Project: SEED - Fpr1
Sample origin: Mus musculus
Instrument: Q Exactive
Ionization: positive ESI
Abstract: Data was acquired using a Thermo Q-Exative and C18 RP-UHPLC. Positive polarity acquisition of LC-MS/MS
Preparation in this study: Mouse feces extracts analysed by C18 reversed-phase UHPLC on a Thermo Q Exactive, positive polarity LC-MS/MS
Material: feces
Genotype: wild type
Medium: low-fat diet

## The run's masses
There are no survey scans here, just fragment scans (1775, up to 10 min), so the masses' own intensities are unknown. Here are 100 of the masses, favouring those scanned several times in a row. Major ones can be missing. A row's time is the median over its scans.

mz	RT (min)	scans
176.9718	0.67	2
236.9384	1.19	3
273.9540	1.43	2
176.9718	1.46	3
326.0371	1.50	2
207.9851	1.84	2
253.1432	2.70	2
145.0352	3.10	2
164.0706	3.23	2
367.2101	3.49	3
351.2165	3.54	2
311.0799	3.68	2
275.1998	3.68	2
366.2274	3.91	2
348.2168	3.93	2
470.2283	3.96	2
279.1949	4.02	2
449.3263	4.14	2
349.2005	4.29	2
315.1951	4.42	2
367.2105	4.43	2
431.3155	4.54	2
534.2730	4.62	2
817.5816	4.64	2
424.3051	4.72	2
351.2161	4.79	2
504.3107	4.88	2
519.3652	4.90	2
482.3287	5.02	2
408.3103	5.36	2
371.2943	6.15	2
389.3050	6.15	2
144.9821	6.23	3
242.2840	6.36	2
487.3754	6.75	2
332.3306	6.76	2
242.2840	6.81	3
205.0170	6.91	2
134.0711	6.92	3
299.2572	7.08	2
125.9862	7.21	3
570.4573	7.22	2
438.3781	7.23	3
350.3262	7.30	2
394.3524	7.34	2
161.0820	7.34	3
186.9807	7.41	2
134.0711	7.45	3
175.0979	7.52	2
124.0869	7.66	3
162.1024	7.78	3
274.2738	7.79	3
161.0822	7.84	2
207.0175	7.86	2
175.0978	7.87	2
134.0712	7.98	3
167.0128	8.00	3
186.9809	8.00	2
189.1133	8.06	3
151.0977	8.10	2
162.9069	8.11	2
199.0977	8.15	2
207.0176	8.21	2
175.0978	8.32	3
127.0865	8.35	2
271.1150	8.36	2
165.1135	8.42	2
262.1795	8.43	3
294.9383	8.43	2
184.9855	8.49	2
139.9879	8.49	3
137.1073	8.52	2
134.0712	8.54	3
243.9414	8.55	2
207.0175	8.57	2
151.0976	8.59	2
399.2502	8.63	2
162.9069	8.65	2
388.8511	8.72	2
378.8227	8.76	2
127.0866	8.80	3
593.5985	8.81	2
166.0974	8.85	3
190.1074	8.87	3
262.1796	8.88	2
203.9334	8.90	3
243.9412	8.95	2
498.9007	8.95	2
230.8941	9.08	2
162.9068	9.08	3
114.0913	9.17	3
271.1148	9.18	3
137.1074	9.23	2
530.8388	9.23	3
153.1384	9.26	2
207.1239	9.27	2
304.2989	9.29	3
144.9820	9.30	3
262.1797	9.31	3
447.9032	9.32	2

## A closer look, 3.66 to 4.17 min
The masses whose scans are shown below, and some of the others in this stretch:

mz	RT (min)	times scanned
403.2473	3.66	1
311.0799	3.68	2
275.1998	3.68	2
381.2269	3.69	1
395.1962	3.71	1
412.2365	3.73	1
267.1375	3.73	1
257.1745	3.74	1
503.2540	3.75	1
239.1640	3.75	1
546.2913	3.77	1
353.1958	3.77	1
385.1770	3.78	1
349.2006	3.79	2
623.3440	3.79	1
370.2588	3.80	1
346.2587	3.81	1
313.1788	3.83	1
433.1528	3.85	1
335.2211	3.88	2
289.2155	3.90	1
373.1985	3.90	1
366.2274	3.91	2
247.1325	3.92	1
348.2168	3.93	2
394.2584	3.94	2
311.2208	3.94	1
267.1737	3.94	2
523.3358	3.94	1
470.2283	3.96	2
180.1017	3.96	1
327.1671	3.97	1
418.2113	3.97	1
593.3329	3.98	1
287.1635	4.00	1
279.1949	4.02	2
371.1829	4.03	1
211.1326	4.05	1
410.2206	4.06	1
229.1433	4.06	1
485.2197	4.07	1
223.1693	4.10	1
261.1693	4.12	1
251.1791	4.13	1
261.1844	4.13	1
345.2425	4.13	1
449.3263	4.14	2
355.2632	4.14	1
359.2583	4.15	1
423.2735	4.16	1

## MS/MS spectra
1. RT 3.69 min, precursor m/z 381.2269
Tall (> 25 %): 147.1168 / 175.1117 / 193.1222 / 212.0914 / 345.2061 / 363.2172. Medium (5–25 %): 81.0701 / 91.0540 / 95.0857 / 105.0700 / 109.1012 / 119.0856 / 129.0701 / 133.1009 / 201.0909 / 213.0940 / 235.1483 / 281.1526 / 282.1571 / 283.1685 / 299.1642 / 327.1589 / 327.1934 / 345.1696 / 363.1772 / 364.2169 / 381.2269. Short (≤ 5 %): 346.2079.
Tentative composition C21H33O6+. Another ion of the same compound would help confirm this.

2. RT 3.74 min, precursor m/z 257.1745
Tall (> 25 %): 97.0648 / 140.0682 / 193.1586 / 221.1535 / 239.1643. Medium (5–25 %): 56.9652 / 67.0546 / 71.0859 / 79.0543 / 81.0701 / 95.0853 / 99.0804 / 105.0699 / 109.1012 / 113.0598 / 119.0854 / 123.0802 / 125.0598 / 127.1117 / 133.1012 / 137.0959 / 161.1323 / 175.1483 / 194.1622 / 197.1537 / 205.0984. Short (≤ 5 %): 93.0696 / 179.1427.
Peaks explained: 239.1643 C14H23O3+, 221.1535 C14H21O2+, 193.1586 C13H21O+. Likely formula C14H24O4 ([M+H]+, ion C14H25O4+).

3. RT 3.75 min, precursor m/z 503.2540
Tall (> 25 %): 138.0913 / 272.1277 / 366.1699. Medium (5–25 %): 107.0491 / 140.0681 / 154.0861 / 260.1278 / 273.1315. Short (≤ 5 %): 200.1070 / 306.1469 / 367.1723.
Assigned product ions: 366.1699 C22H24NO4+, 272.1277 C16H18NO3+, 138.0913 C8H12NO+, 107.0491 C7H7O+. Tentative composition C30H35N2O5+.

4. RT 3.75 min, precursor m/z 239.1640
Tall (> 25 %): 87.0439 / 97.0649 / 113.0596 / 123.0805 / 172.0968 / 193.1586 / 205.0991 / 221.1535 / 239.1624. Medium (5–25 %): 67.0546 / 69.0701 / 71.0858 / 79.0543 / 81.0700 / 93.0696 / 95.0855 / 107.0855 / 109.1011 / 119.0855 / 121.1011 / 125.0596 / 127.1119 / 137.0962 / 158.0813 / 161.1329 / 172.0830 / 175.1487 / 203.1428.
Appears at about the same time as scan 2, and together they fit one molecule, C14H24O4, as [M+H]+ there and [M+H-H2O]+ here. The ion is then C14H23O3+.
Chance of each structure for C14H22O3 [M+H]+:
3,4-Dimethyl-5-pentyl-2-furanpropanoic acid, CCCCCc1oc(CCC(=O)O)c(C)c1C, p=0.06
something else, p=0.94

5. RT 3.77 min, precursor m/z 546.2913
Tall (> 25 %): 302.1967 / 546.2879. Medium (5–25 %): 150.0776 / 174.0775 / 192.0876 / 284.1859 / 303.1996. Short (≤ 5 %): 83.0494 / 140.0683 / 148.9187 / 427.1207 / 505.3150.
Fragments with one fitting formula: 174.0775 C8H8N5+, 150.0776 C6H8N5+. Formula: undetermined. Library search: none.

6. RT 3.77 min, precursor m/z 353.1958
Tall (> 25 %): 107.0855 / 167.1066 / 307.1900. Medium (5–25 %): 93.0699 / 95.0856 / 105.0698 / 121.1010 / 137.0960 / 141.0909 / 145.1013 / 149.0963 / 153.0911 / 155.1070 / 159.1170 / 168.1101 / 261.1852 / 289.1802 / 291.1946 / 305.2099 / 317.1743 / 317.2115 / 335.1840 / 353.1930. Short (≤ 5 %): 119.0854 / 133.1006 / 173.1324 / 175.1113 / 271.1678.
Assigned ions: 167.1066 C10H15O2+, 107.0855 C8H11+. Likely formula C19H28O6 ([M+H]+, ion C19H29O6+).

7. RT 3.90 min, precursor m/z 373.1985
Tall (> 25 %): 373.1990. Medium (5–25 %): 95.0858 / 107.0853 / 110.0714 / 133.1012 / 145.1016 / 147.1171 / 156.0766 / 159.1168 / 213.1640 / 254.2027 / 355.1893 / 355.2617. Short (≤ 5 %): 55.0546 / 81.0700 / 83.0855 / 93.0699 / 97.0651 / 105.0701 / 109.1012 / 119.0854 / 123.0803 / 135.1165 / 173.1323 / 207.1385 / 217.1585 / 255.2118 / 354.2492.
Precursor loses H2O to 355.1893. Fragments: 213.1640 C16H21+, 159.1168 C12H15+, 145.1016 C11H13+, 133.1012 C10H13+. Likely formula C20H30O5 ([M+Na]+, ion C20H30NaO5+).

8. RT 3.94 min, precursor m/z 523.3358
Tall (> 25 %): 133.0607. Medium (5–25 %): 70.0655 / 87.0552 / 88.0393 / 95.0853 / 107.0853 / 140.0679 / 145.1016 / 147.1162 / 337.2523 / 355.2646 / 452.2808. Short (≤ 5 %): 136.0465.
Tentative composition C28H47N2O7+. This scan alone may not settle the call.

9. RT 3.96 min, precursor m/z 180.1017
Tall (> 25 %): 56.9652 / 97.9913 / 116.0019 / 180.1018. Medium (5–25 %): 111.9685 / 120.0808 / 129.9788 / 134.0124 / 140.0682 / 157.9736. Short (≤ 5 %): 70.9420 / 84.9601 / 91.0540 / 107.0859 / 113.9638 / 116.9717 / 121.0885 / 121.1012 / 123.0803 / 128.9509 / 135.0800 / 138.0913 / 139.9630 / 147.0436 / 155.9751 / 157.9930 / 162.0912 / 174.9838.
Composition C10H14NO2+; not identified further. This scan alone may not settle the call. Much of the strong signal is not assigned to this ion.

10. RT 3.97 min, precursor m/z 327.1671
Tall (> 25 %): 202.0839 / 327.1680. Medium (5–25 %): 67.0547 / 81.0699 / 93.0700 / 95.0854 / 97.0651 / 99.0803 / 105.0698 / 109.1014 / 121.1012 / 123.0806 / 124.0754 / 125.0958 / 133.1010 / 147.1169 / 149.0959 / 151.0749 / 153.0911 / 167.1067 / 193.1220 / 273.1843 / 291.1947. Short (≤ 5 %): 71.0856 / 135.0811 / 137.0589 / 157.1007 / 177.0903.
Fragments with one fitting formula: 125.0958 C8H13O+, 123.0806 C8H11O+, 121.1012 C9H13+, 95.0854 C7H11+, 81.0699 C6H9+. Formula: undetermined. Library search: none.

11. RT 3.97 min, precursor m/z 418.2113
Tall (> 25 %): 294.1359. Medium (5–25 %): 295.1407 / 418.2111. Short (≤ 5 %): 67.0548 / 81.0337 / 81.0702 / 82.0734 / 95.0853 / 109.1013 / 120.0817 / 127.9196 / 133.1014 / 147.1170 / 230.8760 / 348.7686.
Formula: undetermined. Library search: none.

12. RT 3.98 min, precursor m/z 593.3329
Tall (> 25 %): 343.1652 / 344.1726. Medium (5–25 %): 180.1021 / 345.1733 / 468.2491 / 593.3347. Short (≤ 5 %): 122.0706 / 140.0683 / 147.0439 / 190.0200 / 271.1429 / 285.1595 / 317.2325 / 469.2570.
Assigned ions: 468.2491 C26H34N3O5+, 343.1652 C19H23N2O4+, 180.1021 C10H14NO2+. Likely formula C33H44N4O6 ([M+H]+, ion C33H45N4O6+). Class: Tetrapyrroles and derivatives.
Chance of each structure for C33H44N4O6 [M+H]+:
CCC1=C(C)C(Cc2[nH]c(C=C3N=C(CC4NC(=O)C(C)C4CC)C(C)=C3CCC(=O)O)c(CCC(=O)O)c2C)NC1=O (in silico), p=0.16
something else, p=0.84

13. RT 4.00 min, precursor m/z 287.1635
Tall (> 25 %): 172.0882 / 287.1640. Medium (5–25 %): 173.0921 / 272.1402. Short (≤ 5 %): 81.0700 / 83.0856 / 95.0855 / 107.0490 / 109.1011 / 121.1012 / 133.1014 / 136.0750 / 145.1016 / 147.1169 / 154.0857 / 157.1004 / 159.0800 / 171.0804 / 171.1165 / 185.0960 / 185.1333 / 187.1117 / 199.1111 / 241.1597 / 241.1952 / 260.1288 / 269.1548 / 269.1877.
Peaks explained: 171.0804 C12H11O+, 107.0490 C7H7O+. Tentative composition C18H23O3+.

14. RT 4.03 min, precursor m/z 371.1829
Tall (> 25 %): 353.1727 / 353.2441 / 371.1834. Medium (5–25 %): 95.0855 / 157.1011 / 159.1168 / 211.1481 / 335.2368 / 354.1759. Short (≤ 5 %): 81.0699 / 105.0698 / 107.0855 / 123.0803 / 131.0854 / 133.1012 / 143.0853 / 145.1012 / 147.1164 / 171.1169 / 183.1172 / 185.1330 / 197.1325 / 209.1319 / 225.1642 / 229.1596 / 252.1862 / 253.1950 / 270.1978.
Assigned product ions: 353.1727 C20H26NaO4+, 211.1481 C16H19+, 159.1168 C12H15+, 157.1011 C12H13+, 145.1012 C11H13+, 95.0855 C7H11+. Likely formula C20H28O5 ([M+Na]+, ion C20H28NaO5+).

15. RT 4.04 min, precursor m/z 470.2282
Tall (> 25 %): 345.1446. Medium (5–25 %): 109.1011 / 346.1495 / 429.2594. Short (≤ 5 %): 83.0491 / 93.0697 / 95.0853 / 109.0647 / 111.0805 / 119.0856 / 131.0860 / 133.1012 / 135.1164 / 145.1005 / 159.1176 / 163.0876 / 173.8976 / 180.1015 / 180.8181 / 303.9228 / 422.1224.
Tentative composition C25H32N3O6+. May be an in-source fragment.

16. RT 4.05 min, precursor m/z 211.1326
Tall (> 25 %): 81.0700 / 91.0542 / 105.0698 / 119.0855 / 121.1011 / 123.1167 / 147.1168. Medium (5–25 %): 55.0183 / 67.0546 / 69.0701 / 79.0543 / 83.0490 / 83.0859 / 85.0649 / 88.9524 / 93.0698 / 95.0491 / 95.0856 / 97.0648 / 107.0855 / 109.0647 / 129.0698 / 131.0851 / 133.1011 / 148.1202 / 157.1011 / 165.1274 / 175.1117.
Precursor loses 2 H2O to 175.1117, CH2O2 to 165.1274, 3 H2O to 157.1011, CH2O2 + H2O to 147.1168. A weak lead: FA 12:2;O2, C12H20O4, [M+H-H2O]+.

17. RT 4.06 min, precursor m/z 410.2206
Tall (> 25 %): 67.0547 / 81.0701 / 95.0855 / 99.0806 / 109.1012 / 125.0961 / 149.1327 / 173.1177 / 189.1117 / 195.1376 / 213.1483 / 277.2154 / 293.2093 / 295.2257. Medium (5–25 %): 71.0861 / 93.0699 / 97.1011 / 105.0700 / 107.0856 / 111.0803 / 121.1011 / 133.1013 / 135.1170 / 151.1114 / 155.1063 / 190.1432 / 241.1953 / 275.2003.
Fragment formulas: 195.1376 C12H19O2+, 173.1177 C9H17O3+. Likely formula C18H32O7S ([M+NH4]+, ion C18H36NO7S+).

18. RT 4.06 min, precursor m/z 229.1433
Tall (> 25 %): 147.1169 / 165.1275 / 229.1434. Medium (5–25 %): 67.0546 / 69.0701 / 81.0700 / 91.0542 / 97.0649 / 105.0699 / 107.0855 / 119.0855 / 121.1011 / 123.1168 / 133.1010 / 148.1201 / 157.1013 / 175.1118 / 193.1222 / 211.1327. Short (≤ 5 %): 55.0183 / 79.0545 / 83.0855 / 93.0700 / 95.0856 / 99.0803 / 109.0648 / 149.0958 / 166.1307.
Elutes with scan 16, and together they fit one molecule, C12H20O4, as [M+H-H2O]+ there and [M+H]+ here. Assigned product ions: 175.1118 C12H15O+, 165.1275 C11H17O+, 157.1013 C12H13+, 147.1169 C11H15+, 123.1168 C9H15+, 81.0700 C6H9+. C12H20O4, seen as [M+H]+: FA 12:2;O2.

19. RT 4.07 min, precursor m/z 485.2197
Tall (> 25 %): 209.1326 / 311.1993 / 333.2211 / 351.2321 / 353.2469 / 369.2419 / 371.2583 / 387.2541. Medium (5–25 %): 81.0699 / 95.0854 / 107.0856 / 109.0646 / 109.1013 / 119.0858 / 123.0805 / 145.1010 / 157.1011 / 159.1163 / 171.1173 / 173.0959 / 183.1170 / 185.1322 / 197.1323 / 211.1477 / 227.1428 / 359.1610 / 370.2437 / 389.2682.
Peaks explained: 387.2541 C24H35O4+, 227.1428 C16H19O+, 209.1326 C16H17+, 95.0854 C7H11+. Likely formula C24H36O8S ([M+H]+, ion C24H37O8S+). Class: Steroids and steroid derivatives.

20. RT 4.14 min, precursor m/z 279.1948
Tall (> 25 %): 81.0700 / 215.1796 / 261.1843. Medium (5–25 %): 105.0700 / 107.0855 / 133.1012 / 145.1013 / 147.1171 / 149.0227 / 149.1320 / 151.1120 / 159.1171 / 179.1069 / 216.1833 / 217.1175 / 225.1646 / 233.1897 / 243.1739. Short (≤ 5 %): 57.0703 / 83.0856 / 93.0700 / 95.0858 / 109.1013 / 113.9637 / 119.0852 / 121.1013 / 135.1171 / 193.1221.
Likely formula C17H26O3 ([M+H]+, ion C17H27O3+).

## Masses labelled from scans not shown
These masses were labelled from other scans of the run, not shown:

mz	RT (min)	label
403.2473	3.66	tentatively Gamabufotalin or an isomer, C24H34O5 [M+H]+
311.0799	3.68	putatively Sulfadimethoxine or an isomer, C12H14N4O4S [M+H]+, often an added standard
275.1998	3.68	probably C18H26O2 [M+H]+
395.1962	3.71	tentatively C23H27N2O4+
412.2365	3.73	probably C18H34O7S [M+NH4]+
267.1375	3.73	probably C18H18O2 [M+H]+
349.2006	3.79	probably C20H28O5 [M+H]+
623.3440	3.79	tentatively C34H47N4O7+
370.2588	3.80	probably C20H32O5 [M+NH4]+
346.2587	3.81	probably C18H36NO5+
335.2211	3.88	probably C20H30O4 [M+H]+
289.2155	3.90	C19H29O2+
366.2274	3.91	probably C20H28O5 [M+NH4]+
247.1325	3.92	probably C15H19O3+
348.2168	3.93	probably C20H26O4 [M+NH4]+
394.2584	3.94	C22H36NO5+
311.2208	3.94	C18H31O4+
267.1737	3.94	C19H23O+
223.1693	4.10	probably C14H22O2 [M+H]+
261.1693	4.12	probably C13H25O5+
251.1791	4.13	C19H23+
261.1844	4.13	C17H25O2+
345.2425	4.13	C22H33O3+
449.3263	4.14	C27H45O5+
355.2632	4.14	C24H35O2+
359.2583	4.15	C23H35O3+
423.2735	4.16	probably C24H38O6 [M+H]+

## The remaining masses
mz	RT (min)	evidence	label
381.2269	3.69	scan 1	tentatively C21H33O6+
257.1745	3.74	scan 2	probably C14H24O4 [M+H]+
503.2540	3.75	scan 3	tentatively C30H35N2O5+
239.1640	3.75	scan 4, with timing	probably [M+H-H2O]+ of the molecule that gives 257.1745 (C14H24O4)
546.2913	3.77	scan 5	unknown
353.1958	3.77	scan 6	probably C19H28O6 [M+H]+
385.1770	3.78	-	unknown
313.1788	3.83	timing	probably [M+H-2H2O]+ of the molecule that gives 349.2006 (C20H28O5)
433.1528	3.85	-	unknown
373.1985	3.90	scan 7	probably C20H30O5 [M+Na]+
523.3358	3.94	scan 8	tentatively C28H47N2O7+
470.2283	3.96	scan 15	tentatively C25H32N3O6+
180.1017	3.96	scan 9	probably C10H14NO2+ (the spectrum may be mixed)
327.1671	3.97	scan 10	unknown
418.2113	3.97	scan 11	unknown
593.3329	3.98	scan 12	probably C33H44N4O6 [M+H]+
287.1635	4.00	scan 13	tentatively C18H23O3+
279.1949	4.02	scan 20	probably C17H26O3 [M+H]+
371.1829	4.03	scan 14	probably C20H28O5 [M+Na]+
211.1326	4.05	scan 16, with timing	probably [M+H-H2O]+ of the molecule that gives 229.1433 (putatively FA 12:2;O2)
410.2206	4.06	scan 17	probably C18H32O7S [M+NH4]+
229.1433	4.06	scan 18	putatively FA 12:2;O2, C12H20O4 [M+H]+
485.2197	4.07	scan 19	probably C24H36O8S [M+H]+

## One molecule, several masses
- At 3.74 min, 2 masses probably come from one molecule, C14H24O4: 257.1745 [M+H]+ and 239.1640 [M+H-H2O]+.
- At 3.79 min, 2 masses probably come from one molecule, C20H28O5: 349.2006 [M+H]+ and 313.1788 [M+H-2H2O]+.
- At 4.06 min, 2 masses probably come from one molecule, putatively FA 12:2;O2 (C12H20O4): 229.1433 [M+H]+ and 211.1326 [M+H-H2O]+.